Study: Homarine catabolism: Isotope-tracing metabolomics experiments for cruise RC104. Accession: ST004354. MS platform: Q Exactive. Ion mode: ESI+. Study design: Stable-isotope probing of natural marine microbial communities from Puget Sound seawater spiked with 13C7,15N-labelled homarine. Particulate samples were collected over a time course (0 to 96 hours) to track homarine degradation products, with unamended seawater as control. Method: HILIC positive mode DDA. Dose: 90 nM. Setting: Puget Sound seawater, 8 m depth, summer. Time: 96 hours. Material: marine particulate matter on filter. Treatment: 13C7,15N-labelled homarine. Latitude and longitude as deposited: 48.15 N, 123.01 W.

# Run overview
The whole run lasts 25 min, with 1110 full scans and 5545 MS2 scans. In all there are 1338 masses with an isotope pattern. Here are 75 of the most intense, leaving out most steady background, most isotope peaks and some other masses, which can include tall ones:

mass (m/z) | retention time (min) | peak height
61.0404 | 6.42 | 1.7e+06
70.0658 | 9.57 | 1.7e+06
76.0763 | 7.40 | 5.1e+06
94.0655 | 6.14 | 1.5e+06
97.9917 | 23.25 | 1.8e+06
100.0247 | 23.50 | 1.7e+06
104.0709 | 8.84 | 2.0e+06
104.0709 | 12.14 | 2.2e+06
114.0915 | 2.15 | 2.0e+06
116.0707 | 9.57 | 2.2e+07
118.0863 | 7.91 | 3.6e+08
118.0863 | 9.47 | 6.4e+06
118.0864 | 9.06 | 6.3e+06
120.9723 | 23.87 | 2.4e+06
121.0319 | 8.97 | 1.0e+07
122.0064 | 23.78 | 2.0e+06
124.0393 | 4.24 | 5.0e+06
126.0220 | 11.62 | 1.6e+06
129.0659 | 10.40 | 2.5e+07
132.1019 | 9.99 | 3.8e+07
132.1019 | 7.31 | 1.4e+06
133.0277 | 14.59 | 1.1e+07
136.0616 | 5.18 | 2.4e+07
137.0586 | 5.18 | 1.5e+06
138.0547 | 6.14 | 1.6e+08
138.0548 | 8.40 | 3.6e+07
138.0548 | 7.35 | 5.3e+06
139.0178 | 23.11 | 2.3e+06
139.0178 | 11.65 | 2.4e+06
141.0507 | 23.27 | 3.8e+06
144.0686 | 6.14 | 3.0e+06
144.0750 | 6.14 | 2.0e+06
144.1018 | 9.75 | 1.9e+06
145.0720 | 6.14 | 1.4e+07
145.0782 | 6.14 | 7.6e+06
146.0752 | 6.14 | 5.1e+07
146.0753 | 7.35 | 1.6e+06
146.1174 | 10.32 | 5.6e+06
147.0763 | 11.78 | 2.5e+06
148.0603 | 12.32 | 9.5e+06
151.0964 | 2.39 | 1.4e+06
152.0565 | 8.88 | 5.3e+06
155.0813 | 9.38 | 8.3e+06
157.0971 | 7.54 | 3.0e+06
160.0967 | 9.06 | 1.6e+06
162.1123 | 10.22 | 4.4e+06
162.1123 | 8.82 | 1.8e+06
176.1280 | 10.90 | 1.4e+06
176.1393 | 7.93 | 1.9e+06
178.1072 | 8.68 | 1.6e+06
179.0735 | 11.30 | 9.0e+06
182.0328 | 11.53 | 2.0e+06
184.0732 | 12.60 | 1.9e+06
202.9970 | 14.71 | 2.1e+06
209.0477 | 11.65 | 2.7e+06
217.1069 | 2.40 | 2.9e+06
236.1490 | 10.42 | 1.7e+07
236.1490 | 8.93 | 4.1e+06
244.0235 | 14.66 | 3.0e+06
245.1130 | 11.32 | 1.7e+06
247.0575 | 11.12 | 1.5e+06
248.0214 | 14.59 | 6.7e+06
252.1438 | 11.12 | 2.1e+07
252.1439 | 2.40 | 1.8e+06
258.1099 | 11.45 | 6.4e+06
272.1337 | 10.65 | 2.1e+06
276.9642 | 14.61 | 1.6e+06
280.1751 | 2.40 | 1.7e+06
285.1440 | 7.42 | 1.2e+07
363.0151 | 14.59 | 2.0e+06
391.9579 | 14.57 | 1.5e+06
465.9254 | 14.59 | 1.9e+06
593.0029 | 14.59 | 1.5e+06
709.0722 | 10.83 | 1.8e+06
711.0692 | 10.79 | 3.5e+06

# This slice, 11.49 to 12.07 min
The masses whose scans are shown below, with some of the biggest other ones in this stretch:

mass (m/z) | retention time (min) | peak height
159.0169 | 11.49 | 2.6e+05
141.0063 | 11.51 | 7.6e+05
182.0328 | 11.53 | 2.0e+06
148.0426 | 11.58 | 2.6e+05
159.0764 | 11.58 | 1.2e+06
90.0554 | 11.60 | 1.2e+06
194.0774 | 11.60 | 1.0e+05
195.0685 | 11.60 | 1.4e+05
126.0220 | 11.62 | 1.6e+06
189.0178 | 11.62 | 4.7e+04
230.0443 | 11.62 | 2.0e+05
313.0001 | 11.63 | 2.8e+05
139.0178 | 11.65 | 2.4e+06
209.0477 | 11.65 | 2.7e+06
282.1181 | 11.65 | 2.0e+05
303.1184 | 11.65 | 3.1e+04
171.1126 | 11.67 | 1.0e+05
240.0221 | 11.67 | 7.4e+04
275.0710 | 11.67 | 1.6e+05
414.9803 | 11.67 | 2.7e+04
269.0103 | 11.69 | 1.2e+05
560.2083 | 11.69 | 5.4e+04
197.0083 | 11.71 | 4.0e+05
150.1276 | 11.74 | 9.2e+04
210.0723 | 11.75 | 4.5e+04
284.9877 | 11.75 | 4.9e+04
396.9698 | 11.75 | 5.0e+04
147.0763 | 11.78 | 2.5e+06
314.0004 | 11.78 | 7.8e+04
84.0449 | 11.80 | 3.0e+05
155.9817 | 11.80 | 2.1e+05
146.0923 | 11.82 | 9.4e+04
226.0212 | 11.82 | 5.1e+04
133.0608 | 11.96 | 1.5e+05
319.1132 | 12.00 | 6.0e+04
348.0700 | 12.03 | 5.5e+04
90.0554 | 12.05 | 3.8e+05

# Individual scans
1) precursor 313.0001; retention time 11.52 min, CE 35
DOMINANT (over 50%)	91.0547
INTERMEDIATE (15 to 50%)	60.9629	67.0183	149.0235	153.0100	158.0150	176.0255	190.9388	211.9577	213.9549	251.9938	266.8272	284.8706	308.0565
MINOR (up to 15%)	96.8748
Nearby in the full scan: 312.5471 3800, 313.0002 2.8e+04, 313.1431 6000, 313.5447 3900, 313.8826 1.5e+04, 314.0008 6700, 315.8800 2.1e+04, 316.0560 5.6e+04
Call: By mass alone: 91.0547 C7H7+, 67.0183 C4H3O+. Commonly read as 91.0547 (benzyl or tropylium), though other structures fit.

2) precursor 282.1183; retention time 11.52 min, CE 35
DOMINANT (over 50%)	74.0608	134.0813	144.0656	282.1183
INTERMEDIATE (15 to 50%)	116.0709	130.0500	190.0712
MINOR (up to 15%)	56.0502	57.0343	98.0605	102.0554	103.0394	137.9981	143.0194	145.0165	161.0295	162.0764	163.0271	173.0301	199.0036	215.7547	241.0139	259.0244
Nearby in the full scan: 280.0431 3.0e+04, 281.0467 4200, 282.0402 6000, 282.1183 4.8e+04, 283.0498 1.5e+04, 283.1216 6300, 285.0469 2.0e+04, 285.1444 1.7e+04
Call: Best ion formula, uncertain: C10H20NO8+.
Annotated peaks: 56.0502 C3H6N+ | 57.0343 C3H5O+ | 74.0608 C3H8NO+ | 98.0605 C5H8NO+ (C5H12O7 lost) | 102.0554 C4H8NO2+ (C6H12O6 lost) | 103.0394 C4H7O3+ (C6H13NO5 lost) | 116.0709 C5H10NO2+ (C5H10O6 lost) | 130.0500 C5H8NO3+ (C5H12O5 lost) | 134.0813 C5H12NO3+ (C5H8O5 lost) | 144.0656 C6H10NO3+ (C4H10O5 lost) | 162.0764 C6H12NO4+ (C4H8O4 lost) | 190.0712 C7H12NO5+ (C3H8O3 lost) | 282.1183 C10H20NO8+ (precursor)

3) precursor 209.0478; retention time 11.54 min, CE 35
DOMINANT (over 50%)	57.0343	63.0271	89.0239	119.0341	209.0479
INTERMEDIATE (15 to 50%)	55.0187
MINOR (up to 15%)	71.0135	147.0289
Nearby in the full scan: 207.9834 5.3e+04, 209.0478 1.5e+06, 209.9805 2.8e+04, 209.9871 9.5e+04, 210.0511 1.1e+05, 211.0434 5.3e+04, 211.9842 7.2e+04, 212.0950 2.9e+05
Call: Best ion formula, uncertain: C7H13O5S+.
Candidates for C7H13O5S [M]+, with the chance of each: C[S+](C)CC(C(=O)O)C(O)C(=O)O (in silico): 9% | C[S+](C)CC(O)C(O)C(=O)C(=O)O (in silico): 7% | not listed: 84%
Annotated peaks: 55.0187 C3H3O+ (C4H10O4S lost) | 57.0343 C3H5O+ (C4H8O4S lost) | 63.0271 C2H7S+ (C5H6O5 lost) | 71.0135 C3H3O2+ (C4H10O3S lost) | 89.0239 C3H5O3+ (C4H8O2S lost) | 119.0341 C4H7O4+ (C3H6OS lost) | 147.0289 C5H7O5+ (C2H6S lost) | 209.0479 C7H13O5S+ (precursor)

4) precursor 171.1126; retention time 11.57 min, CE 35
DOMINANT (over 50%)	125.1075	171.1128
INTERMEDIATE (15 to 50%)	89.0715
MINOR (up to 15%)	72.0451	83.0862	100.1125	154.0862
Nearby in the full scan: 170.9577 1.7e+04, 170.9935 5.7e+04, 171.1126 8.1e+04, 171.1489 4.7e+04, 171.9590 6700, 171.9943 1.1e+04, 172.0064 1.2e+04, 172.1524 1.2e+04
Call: Ion C8H15N2O2+, likely [M+H]+ of C8H14N2O2; structure open. The spectrum may be mixed.
Annotated peaks: 72.0451 C3H6NO+ (C5H9NO lost) | 83.0862 C6H11+ (C2H4N2O2 lost) | 89.0715 C3H9N2O+ (C5H6O lost) | 100.1125 C6H14N+ (C2HNO2 lost) | 125.1075 C7H13N2+ (CH2O2 lost) | 154.0862 C8H12NO2+ (NH3 lost) | 171.1128 C8H15N2O2+ (precursor)

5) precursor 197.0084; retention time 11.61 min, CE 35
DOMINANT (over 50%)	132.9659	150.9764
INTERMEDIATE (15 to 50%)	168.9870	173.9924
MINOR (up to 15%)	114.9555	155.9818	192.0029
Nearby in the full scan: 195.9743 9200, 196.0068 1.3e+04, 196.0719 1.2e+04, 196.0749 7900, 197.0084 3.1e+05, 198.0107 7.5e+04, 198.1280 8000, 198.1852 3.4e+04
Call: Likely inorganic or metal-containing ion.

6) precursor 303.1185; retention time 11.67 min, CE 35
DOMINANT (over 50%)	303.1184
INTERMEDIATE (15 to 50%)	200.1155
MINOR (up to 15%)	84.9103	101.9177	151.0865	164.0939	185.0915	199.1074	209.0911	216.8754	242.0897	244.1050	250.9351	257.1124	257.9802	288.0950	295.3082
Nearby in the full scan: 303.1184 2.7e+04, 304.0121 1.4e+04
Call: Ion C12H19N2O7+, likely [M+H]+ of C12H18N2O7; structure open.
Candidates for C12H18N2O7 [M+H]+, with the chance of each: Mycosporine-2-glycine, COC1=C(NCC(=O)O)CC(O)(CO)CC1=NCC(=O)O: 35% | CNC1=C(OC)C(=NC(C(=O)O)C(=O)O)CC(O)(CO)C1 (in silico): 5% | CCN=C1CC(O)(C(=O)O)C(O)C(NCC(=O)O)=C1OC (in silico): 3% | not listed: 57%
Annotated peaks: 151.0865 C8H11N2O+ (C4H8O6 lost) | 199.1074 C9H15N2O3+ (C3H4O4 lost) | 288.0950 C11H16N2O7+• | 303.1184 C12H19N2O7+ (precursor)

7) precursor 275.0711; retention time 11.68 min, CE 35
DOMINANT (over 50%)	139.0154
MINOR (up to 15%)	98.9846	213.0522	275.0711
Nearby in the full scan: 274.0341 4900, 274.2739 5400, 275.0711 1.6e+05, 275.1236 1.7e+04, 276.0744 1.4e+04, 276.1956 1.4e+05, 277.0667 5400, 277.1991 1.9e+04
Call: Formula candidates: C8H20O6PS+, score 0.66; C13H16NaO3S+, score 0.11. Top candidate: [M+H]+ of C8H19O6PS. Assuming C8H20O6PS+: fragment formulas: 213.0522 C6H14O6P+, 139.0154 C3H8O4P+, 98.9846 H4O4P+.

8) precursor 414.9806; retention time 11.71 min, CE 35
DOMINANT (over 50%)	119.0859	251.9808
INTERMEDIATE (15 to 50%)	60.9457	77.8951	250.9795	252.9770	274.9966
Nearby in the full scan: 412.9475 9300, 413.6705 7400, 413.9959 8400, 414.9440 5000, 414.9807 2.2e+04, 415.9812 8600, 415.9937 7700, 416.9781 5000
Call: Likely inorganic or metal-containing ion.

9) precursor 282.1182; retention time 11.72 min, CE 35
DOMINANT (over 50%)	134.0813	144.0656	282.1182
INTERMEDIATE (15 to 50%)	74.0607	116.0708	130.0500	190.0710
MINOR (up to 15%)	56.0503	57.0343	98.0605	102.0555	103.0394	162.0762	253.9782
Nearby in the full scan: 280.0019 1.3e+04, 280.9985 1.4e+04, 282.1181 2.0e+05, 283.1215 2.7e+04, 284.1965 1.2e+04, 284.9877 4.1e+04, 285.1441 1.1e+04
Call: Best ion formula, uncertain: C10H20NO8+.
Annotated peaks: 56.0503 C3H6N+ | 57.0343 C3H5O+ | 74.0607 C3H8NO+ | 98.0605 C5H8NO+ (C5H12O7 lost) | 102.0555 C4H8NO2+ (C6H12O6 lost) | 103.0394 C4H7O3+ (C6H13NO5 lost) | 116.0708 C5H10NO2+ (C5H10O6 lost) | 130.0500 C5H8NO3+ (C5H12O5 lost) | 134.0813 C5H12NO3+ (C5H8O5 lost) | 144.0656 C6H10NO3+ (C4H10O5 lost) | 162.0762 C6H12NO4+ (C4H8O4 lost) | 190.0710 C7H12NO5+ (C3H8O3 lost) | 282.1182 C10H20NO8+ (precursor)

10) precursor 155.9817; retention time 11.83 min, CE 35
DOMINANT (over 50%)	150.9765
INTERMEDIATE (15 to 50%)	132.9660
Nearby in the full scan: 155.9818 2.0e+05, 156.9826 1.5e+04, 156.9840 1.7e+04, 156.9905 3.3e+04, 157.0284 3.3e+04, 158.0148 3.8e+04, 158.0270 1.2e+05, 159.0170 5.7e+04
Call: Likely inorganic or metal-containing ion.

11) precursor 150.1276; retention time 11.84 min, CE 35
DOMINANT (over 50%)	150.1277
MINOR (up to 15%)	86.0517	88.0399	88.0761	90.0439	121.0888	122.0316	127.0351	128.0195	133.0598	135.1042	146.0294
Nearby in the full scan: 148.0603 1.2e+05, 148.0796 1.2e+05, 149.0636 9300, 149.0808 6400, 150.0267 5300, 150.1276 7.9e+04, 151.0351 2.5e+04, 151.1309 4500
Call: The ion is C10H16N+.

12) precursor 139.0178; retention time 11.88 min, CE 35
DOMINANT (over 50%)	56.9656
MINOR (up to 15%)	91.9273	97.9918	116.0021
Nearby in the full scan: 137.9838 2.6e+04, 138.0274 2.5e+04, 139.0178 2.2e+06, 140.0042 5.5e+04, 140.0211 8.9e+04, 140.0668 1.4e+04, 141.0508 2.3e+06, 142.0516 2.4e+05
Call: Likely inorganic or metal-containing ion. This scan alone may not settle the call.

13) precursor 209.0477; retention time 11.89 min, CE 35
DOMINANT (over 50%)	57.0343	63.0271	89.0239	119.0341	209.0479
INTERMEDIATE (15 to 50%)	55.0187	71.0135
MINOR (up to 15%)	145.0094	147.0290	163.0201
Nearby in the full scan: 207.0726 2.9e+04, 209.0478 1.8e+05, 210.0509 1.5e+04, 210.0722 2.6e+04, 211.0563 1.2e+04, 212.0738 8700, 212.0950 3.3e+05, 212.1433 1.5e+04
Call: Best ion formula, uncertain: C7H13O5S+.
Candidates for C7H13O5S [M]+, with the chance of each: C[S+](C)CC(C(=O)O)C(O)C(=O)O (in silico): 9% | C[S+](C)CC(O)C(O)C(=O)C(=O)O (in silico): 7% | not listed: 84%
Annotated peaks: 55.0187 C3H3O+ (C4H10O4S lost) | 57.0343 C3H5O+ (C4H8O4S lost) | 63.0271 C2H7S+ (C5H6O5 lost) | 71.0135 C3H3O2+ (C4H10O3S lost) | 89.0239 C3H5O3+ (C4H8O2S lost) | 119.0341 C4H7O4+ (C3H6OS lost) | 147.0290 C5H7O5+ (C2H6S lost) | 209.0479 C7H13O5S+ (precursor)

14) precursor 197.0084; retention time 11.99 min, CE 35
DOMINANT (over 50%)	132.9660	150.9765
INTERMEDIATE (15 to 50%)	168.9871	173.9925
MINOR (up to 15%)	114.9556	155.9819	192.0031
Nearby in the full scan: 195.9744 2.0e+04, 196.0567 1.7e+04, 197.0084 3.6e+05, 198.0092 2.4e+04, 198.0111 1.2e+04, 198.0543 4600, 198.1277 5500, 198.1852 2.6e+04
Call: Likely inorganic or metal-containing ion.

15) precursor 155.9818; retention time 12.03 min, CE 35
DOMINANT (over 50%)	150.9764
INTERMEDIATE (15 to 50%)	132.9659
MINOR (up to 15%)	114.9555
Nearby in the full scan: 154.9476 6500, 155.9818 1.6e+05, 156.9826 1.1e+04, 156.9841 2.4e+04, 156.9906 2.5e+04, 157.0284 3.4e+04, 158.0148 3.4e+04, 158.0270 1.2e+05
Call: Likely inorganic or metal-containing ion.

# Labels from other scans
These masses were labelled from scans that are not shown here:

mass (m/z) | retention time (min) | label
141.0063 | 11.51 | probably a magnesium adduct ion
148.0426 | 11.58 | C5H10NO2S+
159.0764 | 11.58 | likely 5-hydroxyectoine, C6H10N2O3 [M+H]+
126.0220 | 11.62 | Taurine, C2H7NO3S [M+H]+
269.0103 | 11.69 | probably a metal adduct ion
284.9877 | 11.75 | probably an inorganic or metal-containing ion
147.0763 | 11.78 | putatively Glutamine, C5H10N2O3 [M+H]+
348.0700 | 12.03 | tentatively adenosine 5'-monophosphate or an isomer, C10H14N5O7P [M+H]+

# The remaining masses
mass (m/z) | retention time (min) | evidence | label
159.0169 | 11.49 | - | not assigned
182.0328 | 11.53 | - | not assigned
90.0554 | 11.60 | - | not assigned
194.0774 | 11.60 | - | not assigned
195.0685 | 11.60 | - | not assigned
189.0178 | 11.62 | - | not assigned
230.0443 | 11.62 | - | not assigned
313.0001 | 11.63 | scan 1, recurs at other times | not assigned (perhaps background, or a peak's tail)
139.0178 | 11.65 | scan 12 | probably an inorganic or metal-containing ion
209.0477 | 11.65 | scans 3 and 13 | tentatively C7H13O5S+
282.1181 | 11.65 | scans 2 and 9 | tentatively C10H20NO8+
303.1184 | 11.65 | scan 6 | probably C12H18N2O7 [M+H]+
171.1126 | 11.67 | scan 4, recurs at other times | probably C8H14N2O2 [M+H]+ (the spectrum may be mixed) (perhaps background, or a peak's tail)
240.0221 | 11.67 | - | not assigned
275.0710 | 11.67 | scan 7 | not assigned
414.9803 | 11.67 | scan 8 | probably an inorganic or metal-containing ion
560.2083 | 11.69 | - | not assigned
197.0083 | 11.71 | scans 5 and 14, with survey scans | probably an isotope peak of 194.0096
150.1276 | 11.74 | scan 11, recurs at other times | probably C10H16N+ (perhaps background, or a peak's tail)
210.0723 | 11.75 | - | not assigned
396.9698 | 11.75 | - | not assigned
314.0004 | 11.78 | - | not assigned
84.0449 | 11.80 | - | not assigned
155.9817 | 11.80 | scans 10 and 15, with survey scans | probably an isotope peak of 152.9830
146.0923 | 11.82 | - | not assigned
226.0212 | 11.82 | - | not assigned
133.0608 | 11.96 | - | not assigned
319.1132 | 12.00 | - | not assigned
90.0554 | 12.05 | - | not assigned